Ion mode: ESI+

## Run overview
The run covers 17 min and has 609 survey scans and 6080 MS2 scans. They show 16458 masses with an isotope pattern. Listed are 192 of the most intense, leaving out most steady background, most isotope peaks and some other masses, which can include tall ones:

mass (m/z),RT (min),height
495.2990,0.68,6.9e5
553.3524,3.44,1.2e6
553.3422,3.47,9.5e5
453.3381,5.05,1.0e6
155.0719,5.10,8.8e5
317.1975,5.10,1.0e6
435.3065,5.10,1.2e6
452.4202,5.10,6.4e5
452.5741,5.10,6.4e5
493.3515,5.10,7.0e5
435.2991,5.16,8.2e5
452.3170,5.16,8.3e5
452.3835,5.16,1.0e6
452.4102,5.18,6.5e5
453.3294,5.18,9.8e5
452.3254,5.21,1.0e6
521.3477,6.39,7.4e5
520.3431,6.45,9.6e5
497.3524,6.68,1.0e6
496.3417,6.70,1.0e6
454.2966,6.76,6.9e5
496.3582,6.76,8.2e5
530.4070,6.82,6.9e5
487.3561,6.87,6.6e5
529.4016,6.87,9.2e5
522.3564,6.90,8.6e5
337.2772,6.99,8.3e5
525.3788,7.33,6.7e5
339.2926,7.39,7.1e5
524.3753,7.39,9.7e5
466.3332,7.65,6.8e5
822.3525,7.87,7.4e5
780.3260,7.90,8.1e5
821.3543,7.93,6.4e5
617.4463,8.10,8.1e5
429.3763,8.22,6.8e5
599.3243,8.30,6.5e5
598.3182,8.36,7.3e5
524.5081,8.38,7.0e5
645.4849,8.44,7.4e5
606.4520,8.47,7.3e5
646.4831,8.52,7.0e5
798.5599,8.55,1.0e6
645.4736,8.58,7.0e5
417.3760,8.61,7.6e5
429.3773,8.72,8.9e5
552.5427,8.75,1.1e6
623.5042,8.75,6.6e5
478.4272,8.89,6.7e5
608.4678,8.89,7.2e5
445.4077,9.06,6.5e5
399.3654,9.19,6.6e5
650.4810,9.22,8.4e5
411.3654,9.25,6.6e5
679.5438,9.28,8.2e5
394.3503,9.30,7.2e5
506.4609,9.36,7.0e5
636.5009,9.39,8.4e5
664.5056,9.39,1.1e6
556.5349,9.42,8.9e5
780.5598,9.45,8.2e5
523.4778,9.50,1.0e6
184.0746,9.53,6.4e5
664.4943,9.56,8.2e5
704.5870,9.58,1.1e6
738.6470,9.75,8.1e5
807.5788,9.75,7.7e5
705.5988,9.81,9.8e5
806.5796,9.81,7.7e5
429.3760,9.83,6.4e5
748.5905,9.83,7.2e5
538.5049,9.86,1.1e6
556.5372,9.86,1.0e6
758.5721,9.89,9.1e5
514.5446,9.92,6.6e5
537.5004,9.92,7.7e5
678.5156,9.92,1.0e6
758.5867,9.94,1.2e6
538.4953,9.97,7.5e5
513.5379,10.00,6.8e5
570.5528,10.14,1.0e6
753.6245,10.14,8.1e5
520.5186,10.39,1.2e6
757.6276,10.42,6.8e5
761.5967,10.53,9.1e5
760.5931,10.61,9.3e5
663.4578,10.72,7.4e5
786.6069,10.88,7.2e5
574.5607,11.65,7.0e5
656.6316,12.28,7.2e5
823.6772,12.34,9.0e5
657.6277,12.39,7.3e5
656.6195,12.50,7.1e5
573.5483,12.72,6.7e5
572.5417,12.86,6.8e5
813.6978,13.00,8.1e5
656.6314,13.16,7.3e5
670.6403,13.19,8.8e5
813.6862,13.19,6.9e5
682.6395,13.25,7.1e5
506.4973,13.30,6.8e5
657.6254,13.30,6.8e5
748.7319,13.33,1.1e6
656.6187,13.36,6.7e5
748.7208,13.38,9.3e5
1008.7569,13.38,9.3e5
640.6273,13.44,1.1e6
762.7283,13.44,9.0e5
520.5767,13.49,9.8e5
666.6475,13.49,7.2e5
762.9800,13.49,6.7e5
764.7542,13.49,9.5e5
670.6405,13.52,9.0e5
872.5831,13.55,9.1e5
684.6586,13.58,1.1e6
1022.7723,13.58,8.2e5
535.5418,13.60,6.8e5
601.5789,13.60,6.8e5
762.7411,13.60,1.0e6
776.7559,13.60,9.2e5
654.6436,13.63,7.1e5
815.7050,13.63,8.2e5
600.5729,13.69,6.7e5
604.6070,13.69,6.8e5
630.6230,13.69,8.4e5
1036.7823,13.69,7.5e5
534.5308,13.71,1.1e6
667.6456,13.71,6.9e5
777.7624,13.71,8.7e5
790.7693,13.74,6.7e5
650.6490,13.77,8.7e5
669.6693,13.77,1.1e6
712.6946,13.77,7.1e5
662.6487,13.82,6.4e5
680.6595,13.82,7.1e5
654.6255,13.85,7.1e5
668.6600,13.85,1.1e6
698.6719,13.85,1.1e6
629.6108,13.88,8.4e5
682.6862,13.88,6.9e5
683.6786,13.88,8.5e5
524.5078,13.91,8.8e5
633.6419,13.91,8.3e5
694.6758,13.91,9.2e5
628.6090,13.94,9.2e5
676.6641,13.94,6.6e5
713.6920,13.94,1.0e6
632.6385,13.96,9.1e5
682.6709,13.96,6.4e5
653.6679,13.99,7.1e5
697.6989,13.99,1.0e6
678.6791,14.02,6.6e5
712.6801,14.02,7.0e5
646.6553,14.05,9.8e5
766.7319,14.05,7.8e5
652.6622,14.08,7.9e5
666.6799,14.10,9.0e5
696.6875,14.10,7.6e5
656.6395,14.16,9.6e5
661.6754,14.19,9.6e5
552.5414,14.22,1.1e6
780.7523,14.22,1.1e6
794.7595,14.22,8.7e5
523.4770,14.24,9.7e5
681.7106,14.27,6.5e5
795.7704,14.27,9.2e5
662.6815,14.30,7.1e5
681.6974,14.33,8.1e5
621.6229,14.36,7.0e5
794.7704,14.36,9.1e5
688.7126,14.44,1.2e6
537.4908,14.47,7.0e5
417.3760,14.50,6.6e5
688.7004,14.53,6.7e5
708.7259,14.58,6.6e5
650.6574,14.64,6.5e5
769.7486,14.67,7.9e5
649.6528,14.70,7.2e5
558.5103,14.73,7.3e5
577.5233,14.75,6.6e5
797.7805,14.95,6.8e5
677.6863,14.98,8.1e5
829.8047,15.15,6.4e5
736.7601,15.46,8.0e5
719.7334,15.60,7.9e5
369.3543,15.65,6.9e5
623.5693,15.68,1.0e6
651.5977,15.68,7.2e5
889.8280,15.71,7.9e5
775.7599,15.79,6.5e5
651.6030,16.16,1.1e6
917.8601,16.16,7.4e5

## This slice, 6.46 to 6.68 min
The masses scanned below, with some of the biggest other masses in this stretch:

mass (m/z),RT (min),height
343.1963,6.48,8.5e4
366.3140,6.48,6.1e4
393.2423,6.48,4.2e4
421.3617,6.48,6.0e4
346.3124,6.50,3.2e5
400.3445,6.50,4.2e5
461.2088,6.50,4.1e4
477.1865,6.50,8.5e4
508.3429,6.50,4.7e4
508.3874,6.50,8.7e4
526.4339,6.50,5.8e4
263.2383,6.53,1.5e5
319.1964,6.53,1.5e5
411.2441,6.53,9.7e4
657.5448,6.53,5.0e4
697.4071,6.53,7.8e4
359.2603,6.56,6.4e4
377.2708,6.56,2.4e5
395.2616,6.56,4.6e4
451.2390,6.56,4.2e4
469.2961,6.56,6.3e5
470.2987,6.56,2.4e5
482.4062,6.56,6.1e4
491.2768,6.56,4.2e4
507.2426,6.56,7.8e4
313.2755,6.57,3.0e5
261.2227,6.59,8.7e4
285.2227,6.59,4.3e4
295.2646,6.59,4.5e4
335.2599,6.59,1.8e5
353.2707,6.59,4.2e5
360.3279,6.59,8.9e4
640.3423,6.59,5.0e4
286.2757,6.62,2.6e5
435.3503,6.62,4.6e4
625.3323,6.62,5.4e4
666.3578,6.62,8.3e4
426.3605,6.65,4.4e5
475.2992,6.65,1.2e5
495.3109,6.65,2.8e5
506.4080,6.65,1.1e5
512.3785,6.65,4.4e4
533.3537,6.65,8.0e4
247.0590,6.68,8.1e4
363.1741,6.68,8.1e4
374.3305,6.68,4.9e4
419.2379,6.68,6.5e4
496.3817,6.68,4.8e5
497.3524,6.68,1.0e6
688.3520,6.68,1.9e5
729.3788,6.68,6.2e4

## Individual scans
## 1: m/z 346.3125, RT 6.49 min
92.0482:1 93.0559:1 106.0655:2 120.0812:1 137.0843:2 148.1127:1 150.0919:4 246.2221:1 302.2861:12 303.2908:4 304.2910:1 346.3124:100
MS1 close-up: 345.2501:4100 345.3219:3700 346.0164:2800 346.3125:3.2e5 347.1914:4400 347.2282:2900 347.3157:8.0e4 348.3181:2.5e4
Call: The ion is C23H40NO+. (p = 0.94).
Assigned peaks:
  106.0655 C7H8N+
  120.0812 C8H10N+
  137.0843 C8H11NO+•
  148.1127 C10H14N+
  150.0919 C9H12NO+
  246.2221 C17H28N+
  302.2861 C21H36N+ (C2H4O lost)
  346.3124 C23H40NO+ (precursor)

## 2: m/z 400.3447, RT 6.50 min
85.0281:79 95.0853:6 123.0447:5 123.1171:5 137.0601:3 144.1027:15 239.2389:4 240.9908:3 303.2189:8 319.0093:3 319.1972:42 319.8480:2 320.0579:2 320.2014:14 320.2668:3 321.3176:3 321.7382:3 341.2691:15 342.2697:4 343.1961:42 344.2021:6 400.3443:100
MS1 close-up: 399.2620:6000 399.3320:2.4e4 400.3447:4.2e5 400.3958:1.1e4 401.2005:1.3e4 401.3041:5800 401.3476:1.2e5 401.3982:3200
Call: Lipid: CAR 16:0 (C23H45NO4, [M+H]+). The spectrum gives chain length, not branching or attachment site.
Assigned peaks:
  85.0281 C4H5O2+
  95.0853 C7H11+
  123.0447 C7H7O2+
  123.1171 C9H15+
  137.0601 C8H9O2+
  144.1027 C7H14NO2+
  239.2389 C16H31O+
  341.2691 C20H37O4+ (C3H9N lost)
  400.3443 C23H46NO4+ (precursor)

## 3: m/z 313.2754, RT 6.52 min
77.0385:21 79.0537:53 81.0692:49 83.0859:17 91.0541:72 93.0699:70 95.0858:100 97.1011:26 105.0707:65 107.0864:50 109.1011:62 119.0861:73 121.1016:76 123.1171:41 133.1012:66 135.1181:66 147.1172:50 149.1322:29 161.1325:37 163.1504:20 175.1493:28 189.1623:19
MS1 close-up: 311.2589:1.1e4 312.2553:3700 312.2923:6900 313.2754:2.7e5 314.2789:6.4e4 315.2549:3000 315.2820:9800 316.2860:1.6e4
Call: Likely formula C19H36O3 ([M+H]+, ion C19H37O3+). (p = 0.83).
Assigned peaks:
  77.0385 C6H5+
  79.0537 C6H7+
  81.0692 C6H9+
  83.0859 C6H11+
  91.0541 C7H7+
  93.0699 C7H9+
  95.0858 C7H11+
  97.1011 C7H13+
  105.0707 C8H9+
  107.0864 C8H11+
  109.1011 C8H13+
  119.0861 C9H11+
  121.1016 C9H13+
  123.1171 C9H15+
  133.1012 C10H13+
  135.1181 C10H15+
  147.1172 C11H15+
  149.1322 C11H17+
  161.1325 C12H17+

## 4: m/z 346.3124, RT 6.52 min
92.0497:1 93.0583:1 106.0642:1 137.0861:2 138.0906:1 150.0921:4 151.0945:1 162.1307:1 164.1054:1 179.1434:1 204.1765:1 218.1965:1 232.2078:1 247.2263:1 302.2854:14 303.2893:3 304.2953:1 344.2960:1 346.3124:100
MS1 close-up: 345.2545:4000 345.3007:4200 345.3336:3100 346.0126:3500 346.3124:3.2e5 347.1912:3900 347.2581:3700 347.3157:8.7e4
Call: The ion is C23H40NO+. (p = 0.94).
Assigned peaks:
  92.0497 C6H6N+
  150.0921 C9H12NO+
  204.1765 C14H22N+
  232.2078 C16H26N+
  302.2854 C21H36N+ (C2H4O lost)
  346.3124 C23H40NO+ (precursor)

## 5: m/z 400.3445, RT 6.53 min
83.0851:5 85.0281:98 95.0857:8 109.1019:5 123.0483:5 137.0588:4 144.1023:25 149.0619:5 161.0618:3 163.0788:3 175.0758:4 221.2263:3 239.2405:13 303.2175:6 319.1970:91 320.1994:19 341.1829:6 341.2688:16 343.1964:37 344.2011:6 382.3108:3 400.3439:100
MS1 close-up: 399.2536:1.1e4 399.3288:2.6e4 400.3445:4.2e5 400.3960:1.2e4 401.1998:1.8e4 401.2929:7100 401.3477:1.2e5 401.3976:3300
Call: CAR 16:0, C23H45NO4, [M+H]+; acylcarnitine by its class-specific fragments.
Assigned peaks:
  83.0851 C6H11+
  85.0281 C4H5O2+
  95.0857 C7H11+
  109.1019 C8H13+
  144.1023 C7H14NO2+
  341.2688 C20H37O4+ (C3H9N lost)
  400.3439 C23H46NO4+ (precursor)

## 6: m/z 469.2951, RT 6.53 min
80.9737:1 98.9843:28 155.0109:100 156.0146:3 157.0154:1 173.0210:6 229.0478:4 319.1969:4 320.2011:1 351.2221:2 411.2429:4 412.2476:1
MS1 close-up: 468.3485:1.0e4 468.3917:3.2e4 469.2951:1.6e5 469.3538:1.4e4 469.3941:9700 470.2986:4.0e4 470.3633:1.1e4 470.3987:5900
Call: A weak lead: LPG O-16:1, C22H45O8P, [M+H]+. (p = 0.69).
Assigned peaks:
  98.9843 H4O4P+
  155.0109 C3H8O5P+
  173.0210 C3H10O6P+
  229.0478 C6H14O7P+

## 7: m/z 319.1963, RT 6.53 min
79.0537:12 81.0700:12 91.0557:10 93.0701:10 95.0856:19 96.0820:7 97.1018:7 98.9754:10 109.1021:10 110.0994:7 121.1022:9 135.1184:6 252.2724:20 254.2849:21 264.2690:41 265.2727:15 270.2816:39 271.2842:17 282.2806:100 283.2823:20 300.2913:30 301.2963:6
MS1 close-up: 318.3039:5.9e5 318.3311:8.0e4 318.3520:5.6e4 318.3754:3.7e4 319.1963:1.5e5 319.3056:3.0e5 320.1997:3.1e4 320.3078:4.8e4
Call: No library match. No formula scored well. By mass alone: 135.1184 C10H15+, 121.1022 C9H13+, 109.1021 C8H13+, 97.1018 C7H13+, 96.0820 C6H10N+, 95.0856 C7H11+, 93.0701 C7H9+, 81.0700 C6H9+. The spectrum may be mixed.

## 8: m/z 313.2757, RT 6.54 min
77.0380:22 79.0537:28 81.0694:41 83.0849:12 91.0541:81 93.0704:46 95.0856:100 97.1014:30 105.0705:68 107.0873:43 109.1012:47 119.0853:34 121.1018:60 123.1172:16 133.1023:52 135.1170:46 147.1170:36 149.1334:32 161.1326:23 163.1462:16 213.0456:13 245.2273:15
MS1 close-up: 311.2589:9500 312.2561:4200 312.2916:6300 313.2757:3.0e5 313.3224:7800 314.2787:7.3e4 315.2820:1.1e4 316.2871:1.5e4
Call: Likely formula C19H36O3 ([M+H]+, ion C19H37O3+). (p = 0.83).
Assigned peaks:
  77.0380 C6H5+
  79.0537 C6H7+
  81.0694 C6H9+
  83.0849 C6H11+
  91.0541 C7H7+
  93.0704 C7H9+
  95.0856 C7H11+
  97.1014 C7H13+
  105.0705 C8H9+
  109.1012 C8H13+
  119.0853 C9H11+
  121.1018 C9H13+
  123.1172 C9H15+
  133.1023 C10H13+
  135.1170 C10H15+
  147.1170 C11H15+
  149.1334 C11H17+
  161.1326 C12H17+
  245.2273 C18H29+

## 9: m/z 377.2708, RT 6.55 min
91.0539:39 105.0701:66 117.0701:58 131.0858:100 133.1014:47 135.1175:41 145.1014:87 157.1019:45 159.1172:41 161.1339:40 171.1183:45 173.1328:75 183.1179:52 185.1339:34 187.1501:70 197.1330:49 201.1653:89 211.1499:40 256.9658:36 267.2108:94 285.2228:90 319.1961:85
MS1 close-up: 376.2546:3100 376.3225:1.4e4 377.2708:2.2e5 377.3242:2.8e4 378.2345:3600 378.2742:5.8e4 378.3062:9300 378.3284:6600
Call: Best ion formula, uncertain: C23H37O4+. (p = 0.79).
Assigned peaks:
  91.0539 C7H7+
  105.0701 C8H9+
  117.0701 C9H9+
  131.0858 C10H11+
  133.1014 C10H13+
  135.1175 C10H15+
  145.1014 C11H13+
  157.1019 C12H13+
  159.1172 C12H15+
  161.1339 C12H17+
  171.1183 C13H15+
  173.1328 C13H17+
  183.1179 C14H15+
  185.1339 C14H17+
  197.1330 C15H17+
  201.1653 C15H21+
  267.2108 C20H27+
  285.2228 C20H29O+ (C3H8O3 lost)

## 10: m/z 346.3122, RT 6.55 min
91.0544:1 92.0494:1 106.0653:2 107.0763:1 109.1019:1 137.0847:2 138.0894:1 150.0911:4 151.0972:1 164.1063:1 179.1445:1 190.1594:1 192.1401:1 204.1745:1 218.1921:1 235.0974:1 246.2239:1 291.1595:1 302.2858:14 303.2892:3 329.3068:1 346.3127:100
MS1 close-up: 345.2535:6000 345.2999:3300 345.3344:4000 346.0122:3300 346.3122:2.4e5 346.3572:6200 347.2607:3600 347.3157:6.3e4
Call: The ion is C23H40NO+. (p = 0.94).
Assigned peaks:
  92.0494 C6H6N+
  106.0653 C7H8N+
  109.1019 C8H13+
  137.0847 C8H11NO+•
  150.0911 C9H12NO+
  179.1445 C12H19O+
  204.1745 C14H22N+
  218.1921 C15H24N+
  246.2239 C17H28N+
  302.2858 C21H36N+ (C2H4O lost)
  346.3127 C23H40NO+ (precursor)

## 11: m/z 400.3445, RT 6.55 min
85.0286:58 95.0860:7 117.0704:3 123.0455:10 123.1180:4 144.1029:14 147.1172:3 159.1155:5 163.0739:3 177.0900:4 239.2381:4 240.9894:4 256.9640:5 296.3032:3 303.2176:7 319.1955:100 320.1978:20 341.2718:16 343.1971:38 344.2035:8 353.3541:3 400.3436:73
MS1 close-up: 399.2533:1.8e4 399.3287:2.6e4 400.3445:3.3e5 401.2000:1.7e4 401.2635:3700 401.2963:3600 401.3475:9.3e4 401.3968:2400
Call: Fragments are those of a acylcarnitine. Mass fits CAR 16:0, C23H45NO4, as [M+H]+. Branching and the place of the chain on the backbone are not determined.
Assigned peaks:
  85.0286 C4H5O2+
  95.0860 C7H11+
  123.0455 C7H7O2+
  123.1180 C9H15+
  144.1029 C7H14NO2+
  341.2718 C20H37O4+ (C3H9N lost)
  400.3436 C23H46NO4+ (precursor)

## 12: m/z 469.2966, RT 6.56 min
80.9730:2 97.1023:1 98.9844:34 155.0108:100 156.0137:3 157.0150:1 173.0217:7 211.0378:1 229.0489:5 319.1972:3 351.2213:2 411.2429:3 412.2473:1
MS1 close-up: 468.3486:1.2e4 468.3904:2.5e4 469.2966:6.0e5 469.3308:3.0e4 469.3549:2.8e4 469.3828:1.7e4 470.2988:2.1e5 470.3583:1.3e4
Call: A weak lead: LPG O-16:1, C22H45O8P, [M+H]+. (p = 0.69).
Assigned peaks:
  98.9844 H4O4P+
  155.0108 C3H8O5P+
  173.0217 C3H10O6P+

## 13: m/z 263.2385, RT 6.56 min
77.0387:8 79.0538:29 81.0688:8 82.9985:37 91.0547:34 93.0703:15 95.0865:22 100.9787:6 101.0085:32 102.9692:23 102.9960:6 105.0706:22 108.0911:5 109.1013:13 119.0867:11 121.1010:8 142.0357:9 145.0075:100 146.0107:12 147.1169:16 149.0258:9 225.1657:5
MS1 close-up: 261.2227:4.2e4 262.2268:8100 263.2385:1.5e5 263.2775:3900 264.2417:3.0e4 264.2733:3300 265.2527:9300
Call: Best ion formula, uncertain: C18H31O+. Some main peaks are unassigned, so the spectrum may be mixed.

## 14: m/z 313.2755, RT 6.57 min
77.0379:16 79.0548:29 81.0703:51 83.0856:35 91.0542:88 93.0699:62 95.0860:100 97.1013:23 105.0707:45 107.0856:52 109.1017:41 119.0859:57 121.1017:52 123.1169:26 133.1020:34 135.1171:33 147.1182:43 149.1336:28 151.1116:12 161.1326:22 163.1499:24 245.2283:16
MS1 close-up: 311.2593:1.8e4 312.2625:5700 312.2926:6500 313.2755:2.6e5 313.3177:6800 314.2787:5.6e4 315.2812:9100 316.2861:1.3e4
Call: Likely formula C19H36O3 ([M+H]+, ion C19H37O3+). (p = 0.77).
Assigned peaks:
  77.0379 C6H5+
  79.0548 C6H7+
  81.0703 C6H9+
  83.0856 C6H11+
  91.0542 C7H7+
  93.0699 C7H9+
  95.0860 C7H11+
  97.1013 C7H13+
  105.0707 C8H9+
  107.0856 C8H11+
  109.1017 C8H13+
  119.0859 C9H11+
  121.1017 C9H13+
  123.1169 C9H15+
  133.1020 C10H13+
  135.1171 C10H15+
  147.1182 C11H15+
  149.1336 C11H17+
  151.1116 C10H15O+
  161.1326 C12H17+
  245.2283 C18H29+

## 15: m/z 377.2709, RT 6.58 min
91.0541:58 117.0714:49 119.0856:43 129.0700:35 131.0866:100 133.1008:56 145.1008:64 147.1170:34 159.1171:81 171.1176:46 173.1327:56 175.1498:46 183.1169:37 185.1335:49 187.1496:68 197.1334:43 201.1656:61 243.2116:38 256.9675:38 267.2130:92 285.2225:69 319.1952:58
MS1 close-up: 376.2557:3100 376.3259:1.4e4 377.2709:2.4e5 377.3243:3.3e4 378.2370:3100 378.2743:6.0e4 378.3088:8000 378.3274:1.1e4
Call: Probably MG 20:5, C23H36O4, as [M+H]+. (p = 0.78).
Assigned peaks:
  91.0541 C7H7+
  119.0856 C9H11+
  129.0700 C10H9+
  131.0866 C10H11+
  133.1008 C10H13+
  145.1008 C11H13+
  147.1170 C11H15+
  159.1171 C12H15+
  171.1176 C13H15+
  173.1327 C13H17+
  175.1498 C13H19+
  183.1169 C14H15+
  185.1335 C14H17+
  187.1496 C14H19+
  197.1334 C15H17+
  201.1656 C15H21+
  243.2116 C18H27+
  267.2130 C20H27+
  285.2225 C20H29O+ (C3H8O3 lost)

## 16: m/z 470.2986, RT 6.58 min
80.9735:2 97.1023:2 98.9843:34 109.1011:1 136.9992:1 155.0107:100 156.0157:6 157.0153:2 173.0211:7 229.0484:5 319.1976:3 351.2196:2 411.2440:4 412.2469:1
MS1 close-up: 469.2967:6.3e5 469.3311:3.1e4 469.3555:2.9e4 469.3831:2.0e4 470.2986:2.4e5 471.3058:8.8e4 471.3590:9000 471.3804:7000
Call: Probably LPG O-16:1, C22H45O8P, as [M+H]+. The selected precursor is its M+1 isotope peak. (p = 0.86)

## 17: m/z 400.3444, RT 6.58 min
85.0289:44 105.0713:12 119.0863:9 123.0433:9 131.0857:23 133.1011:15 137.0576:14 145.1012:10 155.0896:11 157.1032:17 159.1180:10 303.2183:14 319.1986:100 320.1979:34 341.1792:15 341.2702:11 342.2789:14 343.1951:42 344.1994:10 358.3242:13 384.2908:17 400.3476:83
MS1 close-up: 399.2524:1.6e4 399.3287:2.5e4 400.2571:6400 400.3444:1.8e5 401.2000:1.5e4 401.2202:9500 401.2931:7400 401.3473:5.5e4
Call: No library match. No formula scored well. Precursor loses C3H9N to 341.2702. By mass alone: 159.1180 C12H15+, 145.1012 C11H13+, 133.1011 C10H13+, 131.0857 C10H11+, 119.0863 C9H11+, 105.0713 C8H9+, 85.0289 C4H5O2+.

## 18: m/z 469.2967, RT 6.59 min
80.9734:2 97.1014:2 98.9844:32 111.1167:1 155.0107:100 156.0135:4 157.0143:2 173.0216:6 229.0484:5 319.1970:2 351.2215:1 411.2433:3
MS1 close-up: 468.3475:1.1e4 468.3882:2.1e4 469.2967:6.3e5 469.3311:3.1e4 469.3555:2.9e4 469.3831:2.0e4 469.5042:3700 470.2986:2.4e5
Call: A weak lead: LPG O-16:1, C22H45O8P, [M+H]+. (p = 0.69).
Assigned peaks:
  98.9844 H4O4P+
  155.0107 C3H8O5P+
  173.0216 C3H10O6P+
  229.0484 C6H14O7P+

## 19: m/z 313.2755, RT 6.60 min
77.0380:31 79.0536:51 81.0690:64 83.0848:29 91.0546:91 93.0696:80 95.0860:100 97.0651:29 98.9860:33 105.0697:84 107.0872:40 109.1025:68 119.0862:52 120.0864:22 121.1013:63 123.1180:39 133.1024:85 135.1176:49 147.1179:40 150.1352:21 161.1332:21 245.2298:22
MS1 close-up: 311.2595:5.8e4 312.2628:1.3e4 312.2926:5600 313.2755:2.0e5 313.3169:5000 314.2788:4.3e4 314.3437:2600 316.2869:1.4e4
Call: The ion is C19H37O3+. Possibly formed in the source. (p = 0.95).
Assigned peaks:
  77.0380 C6H5+
  79.0536 C6H7+
  83.0848 C6H11+
  91.0546 C7H7+
  93.0696 C7H9+
  95.0860 C7H11+
  97.0651 C6H9O+
  105.0697 C8H9+
  109.1025 C8H13+
  119.0862 C9H11+
  121.1013 C9H13+
  123.1180 C9H15+
  133.1024 C10H13+
  135.1176 C10H15+
  147.1179 C11H15+
  161.1332 C12H17+

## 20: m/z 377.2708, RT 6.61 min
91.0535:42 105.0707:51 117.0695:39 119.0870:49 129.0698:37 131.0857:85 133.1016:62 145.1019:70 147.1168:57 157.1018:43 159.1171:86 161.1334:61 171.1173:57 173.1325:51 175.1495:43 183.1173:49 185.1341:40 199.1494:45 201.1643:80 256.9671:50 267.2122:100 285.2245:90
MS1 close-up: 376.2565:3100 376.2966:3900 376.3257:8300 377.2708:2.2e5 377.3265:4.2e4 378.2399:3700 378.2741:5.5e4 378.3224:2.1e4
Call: Probably MG 20:5, C23H36O4, as [M+H]+. (p = 0.78).
Assigned peaks:
  91.0535 C7H7+
  105.0707 C8H9+
  117.0695 C9H9+
  119.0870 C9H11+
  129.0698 C10H9+
  131.0857 C10H11+
  133.1016 C10H13+
  145.1019 C11H13+
  147.1168 C11H15+
  157.1018 C12H13+
  159.1171 C12H15+
  161.1334 C12H17+
  171.1173 C13H15+
  173.1325 C13H17+
  175.1495 C13H19+
  183.1173 C14H15+
  185.1341 C14H17+
  199.1494 C15H19+
  201.1643 C15H21+
  267.2122 C20H27+

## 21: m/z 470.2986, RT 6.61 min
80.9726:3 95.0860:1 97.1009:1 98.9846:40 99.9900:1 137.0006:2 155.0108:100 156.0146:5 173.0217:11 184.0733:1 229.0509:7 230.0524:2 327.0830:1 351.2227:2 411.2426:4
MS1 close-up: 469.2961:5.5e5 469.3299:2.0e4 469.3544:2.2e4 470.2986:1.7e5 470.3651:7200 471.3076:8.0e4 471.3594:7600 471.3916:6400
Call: Probably LPG O-16:1, C22H45O8P, as [M+H]+. The selected precursor is its M+1 isotope peak. (p = 0.85)

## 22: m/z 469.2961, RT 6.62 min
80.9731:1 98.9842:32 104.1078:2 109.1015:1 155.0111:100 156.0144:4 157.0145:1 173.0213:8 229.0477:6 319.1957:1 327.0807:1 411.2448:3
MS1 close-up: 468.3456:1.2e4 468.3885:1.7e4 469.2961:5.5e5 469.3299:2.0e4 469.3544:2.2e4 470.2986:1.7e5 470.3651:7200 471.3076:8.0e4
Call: A weak lead: LPG O-16:1, C22H45O8P, [M+H]+. (p = 0.69).
Assigned peaks:
  98.9842 H4O4P+
  155.0111 C3H8O5P+
  173.0213 C3H10O6P+
  229.0477 C6H14O7P+

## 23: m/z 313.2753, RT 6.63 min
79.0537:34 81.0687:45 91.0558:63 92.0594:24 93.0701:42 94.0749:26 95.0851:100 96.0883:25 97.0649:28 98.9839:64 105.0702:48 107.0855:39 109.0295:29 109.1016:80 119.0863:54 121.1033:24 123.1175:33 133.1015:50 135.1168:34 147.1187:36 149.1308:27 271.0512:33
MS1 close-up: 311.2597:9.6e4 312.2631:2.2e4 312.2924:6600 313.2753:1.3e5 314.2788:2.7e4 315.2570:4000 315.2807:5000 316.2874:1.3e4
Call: Best ion formula, uncertain: C19H37O3+. Possibly formed in the source. (p = 0.81).
Assigned peaks:
  79.0537 C6H7+
  93.0701 C7H9+
  95.0851 C7H11+
  97.0649 C6H9O+
  105.0702 C8H9+
  107.0855 C8H11+
  109.1016 C8H13+
  119.0863 C9H11+
  123.1175 C9H15+
  133.1015 C10H13+
  135.1168 C10H15+

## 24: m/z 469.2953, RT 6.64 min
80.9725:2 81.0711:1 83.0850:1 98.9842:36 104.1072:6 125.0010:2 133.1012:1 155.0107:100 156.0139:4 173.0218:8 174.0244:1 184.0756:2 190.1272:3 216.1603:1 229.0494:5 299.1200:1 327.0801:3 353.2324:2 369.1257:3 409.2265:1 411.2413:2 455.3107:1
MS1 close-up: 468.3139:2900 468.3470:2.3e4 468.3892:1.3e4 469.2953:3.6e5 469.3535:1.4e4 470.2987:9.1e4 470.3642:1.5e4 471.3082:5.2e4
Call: Probably LPG O-16:1, C22H45O8P, as [M+H]+. (p = 0.88).
Assigned peaks:
  98.9842 H4O4P+
  155.0107 C3H8O5P+
  173.0218 C3H10O6P+

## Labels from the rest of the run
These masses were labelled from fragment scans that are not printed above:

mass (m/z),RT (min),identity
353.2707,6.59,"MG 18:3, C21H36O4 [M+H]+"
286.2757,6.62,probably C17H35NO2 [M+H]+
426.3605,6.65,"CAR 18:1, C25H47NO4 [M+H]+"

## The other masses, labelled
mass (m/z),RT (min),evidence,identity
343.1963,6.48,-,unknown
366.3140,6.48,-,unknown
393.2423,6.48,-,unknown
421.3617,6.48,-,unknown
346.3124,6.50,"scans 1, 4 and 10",C23H40NO+
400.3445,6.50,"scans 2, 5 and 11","CAR 16:0, C23H45NO4 [M+H]+"
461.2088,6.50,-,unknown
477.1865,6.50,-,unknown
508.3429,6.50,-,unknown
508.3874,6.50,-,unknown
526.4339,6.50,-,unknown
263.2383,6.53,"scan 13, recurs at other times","tentatively C18H31O+ (the spectrum may be mixed) (perhaps background, or a peak's tail)"
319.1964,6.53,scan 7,unknown
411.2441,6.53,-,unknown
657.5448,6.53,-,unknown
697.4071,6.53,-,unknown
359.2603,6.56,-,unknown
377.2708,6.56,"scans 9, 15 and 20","likely MG 20:5, C23H36O4 [M+H]+"
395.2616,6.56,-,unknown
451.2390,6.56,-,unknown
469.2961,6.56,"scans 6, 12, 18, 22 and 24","likely LPG O-16:1, C22H45O8P [M+H]+"
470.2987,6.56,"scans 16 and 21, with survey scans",probably an isotope peak of 469.2961
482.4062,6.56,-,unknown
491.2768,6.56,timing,probably [M+Na]+ of the molecule that gives 469.2961 (likely LPG O-16:1)
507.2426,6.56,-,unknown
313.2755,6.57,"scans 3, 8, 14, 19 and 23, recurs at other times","probably C19H36O3 [M+H]+ (perhaps background, or a peak's tail)"
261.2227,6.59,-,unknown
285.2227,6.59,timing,probably an in-source fragment of the molecule that gives 377.2708 (likely MG 20:5)
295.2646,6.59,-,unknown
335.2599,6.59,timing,probably [M+H-H2O]+ of the molecule that gives 353.2707 (MG 18:3)
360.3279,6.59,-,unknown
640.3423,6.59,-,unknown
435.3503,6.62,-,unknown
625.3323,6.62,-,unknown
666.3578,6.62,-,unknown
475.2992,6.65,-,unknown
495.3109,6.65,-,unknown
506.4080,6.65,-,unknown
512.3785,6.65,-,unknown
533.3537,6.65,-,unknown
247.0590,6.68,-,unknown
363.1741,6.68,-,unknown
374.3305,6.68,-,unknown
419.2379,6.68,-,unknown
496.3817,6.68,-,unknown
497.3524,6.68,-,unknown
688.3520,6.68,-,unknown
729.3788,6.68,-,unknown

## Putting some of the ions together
- At 6.56 min, 2 masses probably come from one molecule, likely LPG O-16:1 (C22H45O8P): 469.2961 [M+H]+ and 491.2768 [M+Na]+.
- At 6.56 min, 2 masses probably come from one molecule, likely MG 20:5 (C23H36O4): 377.2708 [M+H]+ and 285.2227 fragment.
- At 6.59 min, 2 masses probably come from one molecule, MG 18:3 (C21H36O4): 353.2707 [M+H]+ and 335.2599 [M+H-H2O]+.